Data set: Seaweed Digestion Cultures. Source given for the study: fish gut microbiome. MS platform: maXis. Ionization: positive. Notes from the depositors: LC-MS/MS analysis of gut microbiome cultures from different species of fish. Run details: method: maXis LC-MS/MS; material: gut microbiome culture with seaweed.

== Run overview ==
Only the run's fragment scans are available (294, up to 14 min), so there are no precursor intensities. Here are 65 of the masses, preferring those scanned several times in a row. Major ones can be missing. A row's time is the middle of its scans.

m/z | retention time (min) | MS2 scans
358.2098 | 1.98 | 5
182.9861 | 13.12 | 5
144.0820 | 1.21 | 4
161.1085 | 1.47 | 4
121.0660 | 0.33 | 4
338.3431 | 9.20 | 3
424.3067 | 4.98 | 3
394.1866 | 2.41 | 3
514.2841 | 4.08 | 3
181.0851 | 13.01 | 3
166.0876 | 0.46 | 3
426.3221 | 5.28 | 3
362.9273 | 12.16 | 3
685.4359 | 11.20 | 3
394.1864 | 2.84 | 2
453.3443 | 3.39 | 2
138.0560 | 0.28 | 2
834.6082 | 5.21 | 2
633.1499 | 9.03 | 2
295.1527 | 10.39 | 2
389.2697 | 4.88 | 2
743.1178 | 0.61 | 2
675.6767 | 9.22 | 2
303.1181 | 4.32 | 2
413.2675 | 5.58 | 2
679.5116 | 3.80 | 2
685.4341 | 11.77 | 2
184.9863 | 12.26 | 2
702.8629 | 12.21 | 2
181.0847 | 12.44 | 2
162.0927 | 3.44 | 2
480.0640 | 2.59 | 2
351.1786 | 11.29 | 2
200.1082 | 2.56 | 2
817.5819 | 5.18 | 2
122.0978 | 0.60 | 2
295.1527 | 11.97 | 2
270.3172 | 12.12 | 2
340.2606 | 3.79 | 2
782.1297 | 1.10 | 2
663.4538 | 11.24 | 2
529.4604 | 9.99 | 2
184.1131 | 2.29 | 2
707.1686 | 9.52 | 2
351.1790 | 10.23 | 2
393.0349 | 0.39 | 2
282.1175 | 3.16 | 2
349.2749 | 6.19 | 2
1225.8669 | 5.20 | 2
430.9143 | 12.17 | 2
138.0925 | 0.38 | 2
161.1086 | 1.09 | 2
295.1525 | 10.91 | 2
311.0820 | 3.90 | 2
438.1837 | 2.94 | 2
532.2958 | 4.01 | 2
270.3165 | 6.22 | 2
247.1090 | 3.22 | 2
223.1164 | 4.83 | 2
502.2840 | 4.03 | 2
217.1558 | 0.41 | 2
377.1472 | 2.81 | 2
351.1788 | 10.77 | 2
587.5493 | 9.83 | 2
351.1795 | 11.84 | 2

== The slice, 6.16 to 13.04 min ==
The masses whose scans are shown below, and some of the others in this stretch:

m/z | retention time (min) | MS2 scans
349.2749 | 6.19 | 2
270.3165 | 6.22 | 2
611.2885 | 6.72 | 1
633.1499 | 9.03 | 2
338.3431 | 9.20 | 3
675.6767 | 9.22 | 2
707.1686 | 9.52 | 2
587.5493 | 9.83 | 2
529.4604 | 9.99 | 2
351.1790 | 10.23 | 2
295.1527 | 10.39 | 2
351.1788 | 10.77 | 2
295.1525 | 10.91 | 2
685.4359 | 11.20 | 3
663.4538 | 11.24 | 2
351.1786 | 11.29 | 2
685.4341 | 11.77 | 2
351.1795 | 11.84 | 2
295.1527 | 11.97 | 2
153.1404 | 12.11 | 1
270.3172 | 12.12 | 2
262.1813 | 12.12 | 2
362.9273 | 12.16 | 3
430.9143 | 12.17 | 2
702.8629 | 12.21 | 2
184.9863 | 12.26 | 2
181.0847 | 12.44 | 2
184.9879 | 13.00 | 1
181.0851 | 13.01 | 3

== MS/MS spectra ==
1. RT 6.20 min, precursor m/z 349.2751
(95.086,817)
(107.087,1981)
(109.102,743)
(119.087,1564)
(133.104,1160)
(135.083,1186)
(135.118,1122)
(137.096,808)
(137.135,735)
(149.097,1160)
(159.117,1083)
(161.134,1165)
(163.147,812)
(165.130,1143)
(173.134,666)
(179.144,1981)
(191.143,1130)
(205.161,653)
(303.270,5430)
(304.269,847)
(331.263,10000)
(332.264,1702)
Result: C22H37O3+; most likely C22H36O3 as [M+H]+. No structure assigned. This scan alone may not settle the call.
Assigned peaks: 95.086 C7H11+ | 107.087 C8H11+ | 109.102 C8H13+ | 119.087 C9H11+ | 135.083 C9H11O+ | 135.118 C10H15+ | 137.096 C9H13O+ | 137.135 C10H17+ | 149.097 C10H13O+ | 159.117 C12H15+ | 161.134 C12H17+ | 165.130 C11H17O+ | 173.134 C13H17+ | 179.144 C12H19O+ | 191.143 C13H19O+ | 205.161 C14H21O+ | 303.270 C21H35O+ | 331.263 C22H35O2+

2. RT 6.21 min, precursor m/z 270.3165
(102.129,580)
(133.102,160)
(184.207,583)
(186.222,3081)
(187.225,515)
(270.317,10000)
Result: The ion is C18H40N+.
Assigned peaks: 102.129 C6H16N+ | 184.207 C12H26N+ | 186.222 C12H28N+ | 270.317 precursor

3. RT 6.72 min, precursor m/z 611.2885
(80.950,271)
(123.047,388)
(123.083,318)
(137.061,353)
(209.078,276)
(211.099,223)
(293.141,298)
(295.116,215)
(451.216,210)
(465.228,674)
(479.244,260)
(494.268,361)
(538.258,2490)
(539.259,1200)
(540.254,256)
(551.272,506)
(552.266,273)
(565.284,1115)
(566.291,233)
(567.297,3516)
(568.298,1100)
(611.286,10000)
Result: Mass differences fit CO2 to 567.297, CH2O2 to 565.284, C2H4O2 to 551.272, C6H10O4 to 465.228.

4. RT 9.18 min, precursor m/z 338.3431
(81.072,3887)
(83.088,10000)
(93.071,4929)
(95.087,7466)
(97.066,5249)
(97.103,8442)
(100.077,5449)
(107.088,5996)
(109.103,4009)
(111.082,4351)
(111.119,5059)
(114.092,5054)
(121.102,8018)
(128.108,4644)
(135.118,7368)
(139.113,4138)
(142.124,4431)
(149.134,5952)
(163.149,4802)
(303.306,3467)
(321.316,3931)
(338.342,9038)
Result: The ion is C22H44NO+. Likely class: Fatty Acyls.
Assigned peaks: 81.072 C6H9+ | 83.088 C6H11+ | 93.071 C7H9+ | 95.087 C7H11+ | 97.066 C6H9O+ | 97.103 C7H13+ | 100.077 C5H10NO+ | 107.088 C8H11+ | 109.103 C8H13+ | 111.082 C7H11O+ | 111.119 C8H15+ | 114.092 C6H12NO+ | 121.102 C9H13+ | 128.108 C7H14NO+ | 135.118 C10H15+ | 139.113 C9H15O+ | 142.124 C8H16NO+ | 149.134 C11H17+ | 163.149 C12H19+ | 303.306 C22H39+ | 321.316 C22H41O+ | 338.342 precursor

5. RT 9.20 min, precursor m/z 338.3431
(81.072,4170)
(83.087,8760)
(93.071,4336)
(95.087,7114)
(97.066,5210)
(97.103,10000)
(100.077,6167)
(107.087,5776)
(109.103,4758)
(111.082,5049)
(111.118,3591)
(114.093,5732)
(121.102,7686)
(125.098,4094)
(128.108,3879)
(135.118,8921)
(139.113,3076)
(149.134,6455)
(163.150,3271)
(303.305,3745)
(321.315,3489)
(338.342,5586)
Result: The ion is C22H44NO+.
Assigned peaks: 81.072 C6H9+ | 83.087 C6H11+ | 93.071 C7H9+ | 95.087 C7H11+ | 97.066 C6H9O+ | 97.103 C7H13+ | 100.077 C5H10NO+ | 107.087 C8H11+ | 109.103 C8H13+ | 111.082 C7H11O+ | 111.118 C8H15+ | 114.093 C6H12NO+ | 121.102 C9H13+ | 125.098 C8H13O+ | 128.108 C7H14NO+ | 135.118 C10H15+ | 139.113 C9H15O+ | 149.134 C11H17+ | 163.150 C12H19+ | 303.305 C22H39+ | 321.315 C22H41O+ | 338.342 precursor

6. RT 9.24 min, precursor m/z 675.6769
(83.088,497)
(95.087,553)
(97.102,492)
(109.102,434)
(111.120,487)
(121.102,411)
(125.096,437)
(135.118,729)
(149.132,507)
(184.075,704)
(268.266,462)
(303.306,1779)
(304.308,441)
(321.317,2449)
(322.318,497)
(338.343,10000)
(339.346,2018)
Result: The ion is C44H87N2O2+. Likely class: Fatty Acyls.
Assigned peaks: 95.087 C7H11+ | 97.102 C7H13+ | 109.102 C8H13+ | 121.102 C9H13+ | 125.096 C8H13O+ | 135.118 C10H15+ | 149.132 C11H17+ | 268.266 C17H34NO+ | 321.317 C22H41O+ | 338.343 C22H44NO+

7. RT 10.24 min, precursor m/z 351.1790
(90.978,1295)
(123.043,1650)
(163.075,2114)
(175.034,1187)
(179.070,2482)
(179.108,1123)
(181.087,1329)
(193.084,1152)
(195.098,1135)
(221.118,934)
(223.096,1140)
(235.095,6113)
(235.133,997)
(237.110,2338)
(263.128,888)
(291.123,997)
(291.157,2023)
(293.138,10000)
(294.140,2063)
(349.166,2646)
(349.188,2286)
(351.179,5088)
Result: C17H28NaO6+; most likely C17H28O6 as [M+Na]+. No structure assigned.
Assigned peaks: 90.978 C3NaO2+ | 179.108 C11H15O2+ | 193.084 C9H14NaO3+ | 195.098 C9H16NaO3+ | 235.095 C11H16NaO4+ | 237.110 C11H18NaO4+ | 291.123 C14H20NaO5+ | 291.157 C15H24NaO4+ | 351.179 precursor

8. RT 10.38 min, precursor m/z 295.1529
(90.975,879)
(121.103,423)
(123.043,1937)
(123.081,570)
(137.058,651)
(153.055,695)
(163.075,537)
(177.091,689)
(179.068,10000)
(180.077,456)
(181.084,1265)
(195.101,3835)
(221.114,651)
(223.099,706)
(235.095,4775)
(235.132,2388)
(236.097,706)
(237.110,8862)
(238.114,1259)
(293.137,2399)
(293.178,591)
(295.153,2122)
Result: Tentative composition C14H24NaO5+.
Candidates for C14H24O5 [M+Na]+, with the chance of each: 0.16 1,2-bis[(4S)-2,2-dimethyl-1,3-dioxolan-4-yl]but-3-en-2-ol, C=CC(O)(CC1COC(C)(C)O1)C1COC(C)(C)O1 | 0.84 other
Assigned peaks: 121.103 C9H13+ | 137.058 C6H10NaO2+ | 163.075 C8H12NaO2+ | 179.068 C8H12NaO3+ | 181.084 C8H14NaO3+ | 195.101 C9H16NaO3+ | 235.095 C11H16NaO4+ | 235.132 C12H20NaO3+ | 237.110 C11H18NaO4+ | 295.153 precursor

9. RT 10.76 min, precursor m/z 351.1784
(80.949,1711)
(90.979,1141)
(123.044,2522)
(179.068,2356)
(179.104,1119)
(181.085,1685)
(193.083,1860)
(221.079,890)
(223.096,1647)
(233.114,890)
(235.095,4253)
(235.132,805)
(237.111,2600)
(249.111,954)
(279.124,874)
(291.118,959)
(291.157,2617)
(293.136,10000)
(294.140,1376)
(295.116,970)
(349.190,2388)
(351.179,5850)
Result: C17H28NaO6+; most likely C17H28O6 as [M+Na]+. No structure assigned.
Assigned peaks: 90.979 C3NaO2+ | 179.068 C8H12NaO3+ | 179.104 C9H16NaO2+ | 181.085 C8H14NaO3+ | 193.083 C9H14NaO3+ | 221.079 C10H14NaO4+ | 233.114 C12H18NaO3+ | 235.095 C11H16NaO4+ | 237.111 C11H18NaO4+ | 249.111 C12H18NaO4+ | 291.157 C15H24NaO4+ | 293.136 C14H22NaO5+ | 295.116 C13H20NaO6+ | 351.179 precursor

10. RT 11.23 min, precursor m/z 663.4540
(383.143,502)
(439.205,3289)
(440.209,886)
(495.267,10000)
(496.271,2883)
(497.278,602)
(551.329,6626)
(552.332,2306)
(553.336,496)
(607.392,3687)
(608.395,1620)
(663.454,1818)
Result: [M+H]+, C42H63O4P, CC(C)(C)c1ccc(OP(=O)(Oc2ccc(C(C)(C)C)cc2C(C)(C)C)Oc2ccc(C(C)(C)C)cc2C(C)(C)C)c(C(C)(C)C)c1, Tris(2,4-di-tert-butylphenyl)phosphate [level 2] Regioisomers cannot be ruled out by MS2.
Assigned peaks: 383.143 C22H24O4P+ | 439.205 C26H32O4P+ | 495.267 C30H40O4P+ | 551.329 C34H48O4P+ | 607.392 C38H56O4P+ | 663.454 precursor

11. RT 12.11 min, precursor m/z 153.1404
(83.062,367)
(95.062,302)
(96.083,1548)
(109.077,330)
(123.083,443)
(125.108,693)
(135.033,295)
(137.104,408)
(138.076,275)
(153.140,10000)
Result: Tentative composition C9H17N2+.
Assigned peaks: 83.062 C4H7N2+ | 95.062 C5H7N2+ | 96.083 C6H10N+ | 109.077 C6H9N2+ | 125.108 C7H13N2+ | 153.140 precursor

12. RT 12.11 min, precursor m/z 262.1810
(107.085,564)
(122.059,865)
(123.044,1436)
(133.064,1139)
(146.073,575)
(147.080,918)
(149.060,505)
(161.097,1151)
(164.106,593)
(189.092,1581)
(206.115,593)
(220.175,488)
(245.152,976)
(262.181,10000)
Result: The ion is C16H24NO2+.
Assigned peaks: 107.085 C8H11+ | 122.059 C7H8NO+ | 123.044 C7H7O2+ | 133.064 C9H9O+ | 147.080 C10H11O+ | 149.060 C9H9O2+ | 161.097 C11H13O+ | 164.106 C10H14NO+ | 189.092 C12H13O2+ | 245.152 C16H21O2+ | 262.181 precursor

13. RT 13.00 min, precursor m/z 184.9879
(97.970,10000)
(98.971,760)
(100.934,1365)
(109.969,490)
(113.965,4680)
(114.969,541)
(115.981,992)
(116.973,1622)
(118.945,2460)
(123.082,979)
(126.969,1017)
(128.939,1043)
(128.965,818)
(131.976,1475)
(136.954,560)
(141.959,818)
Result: Likely inorganic or metal-containing ion.

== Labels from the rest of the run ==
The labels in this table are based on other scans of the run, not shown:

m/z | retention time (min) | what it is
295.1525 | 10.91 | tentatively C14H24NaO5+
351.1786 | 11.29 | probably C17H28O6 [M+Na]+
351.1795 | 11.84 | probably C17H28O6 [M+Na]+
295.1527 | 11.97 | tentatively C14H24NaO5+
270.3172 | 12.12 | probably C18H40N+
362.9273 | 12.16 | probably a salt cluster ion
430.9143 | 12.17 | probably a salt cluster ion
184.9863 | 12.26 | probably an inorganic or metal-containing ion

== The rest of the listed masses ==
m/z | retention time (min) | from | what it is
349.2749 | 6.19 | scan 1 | probably C22H36O3 [M+H]+
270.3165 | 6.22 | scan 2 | C18H40N+
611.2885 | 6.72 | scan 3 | not assigned
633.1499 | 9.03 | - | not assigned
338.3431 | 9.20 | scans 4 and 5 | C22H44NO+
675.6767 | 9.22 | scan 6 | C44H87N2O2+
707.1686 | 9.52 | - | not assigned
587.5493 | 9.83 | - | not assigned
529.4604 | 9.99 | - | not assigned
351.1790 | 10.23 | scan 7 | probably C17H28O6 [M+Na]+
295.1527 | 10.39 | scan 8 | tentatively C14H24NaO5+
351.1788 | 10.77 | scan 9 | probably C17H28O6 [M+Na]+
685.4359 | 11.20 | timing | probably [M+Na]+ of the molecule that gives 663.4538 (putatively Tris(2,4-di-tert-butylphenyl)phosphate), usually a lab contaminant
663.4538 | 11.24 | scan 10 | putatively Tris(2,4-di-tert-butylphenyl)phosphate, C42H63O4P [M+H]+, usually a lab contaminant
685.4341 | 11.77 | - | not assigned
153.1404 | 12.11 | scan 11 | tentatively C9H17N2+
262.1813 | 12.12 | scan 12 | C16H24NO2+
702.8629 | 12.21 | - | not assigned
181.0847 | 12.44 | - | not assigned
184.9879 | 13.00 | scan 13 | probably an inorganic or metal-containing ion
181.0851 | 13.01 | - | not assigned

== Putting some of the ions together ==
- At 11.24 min, 2 masses probably come from one molecule, putatively Tris(2,4-di-tert-butylphenyl)phosphate (C42H63O4P), usually a lab contaminant: 663.4538 [M+H]+ and 685.4359 [M+Na]+.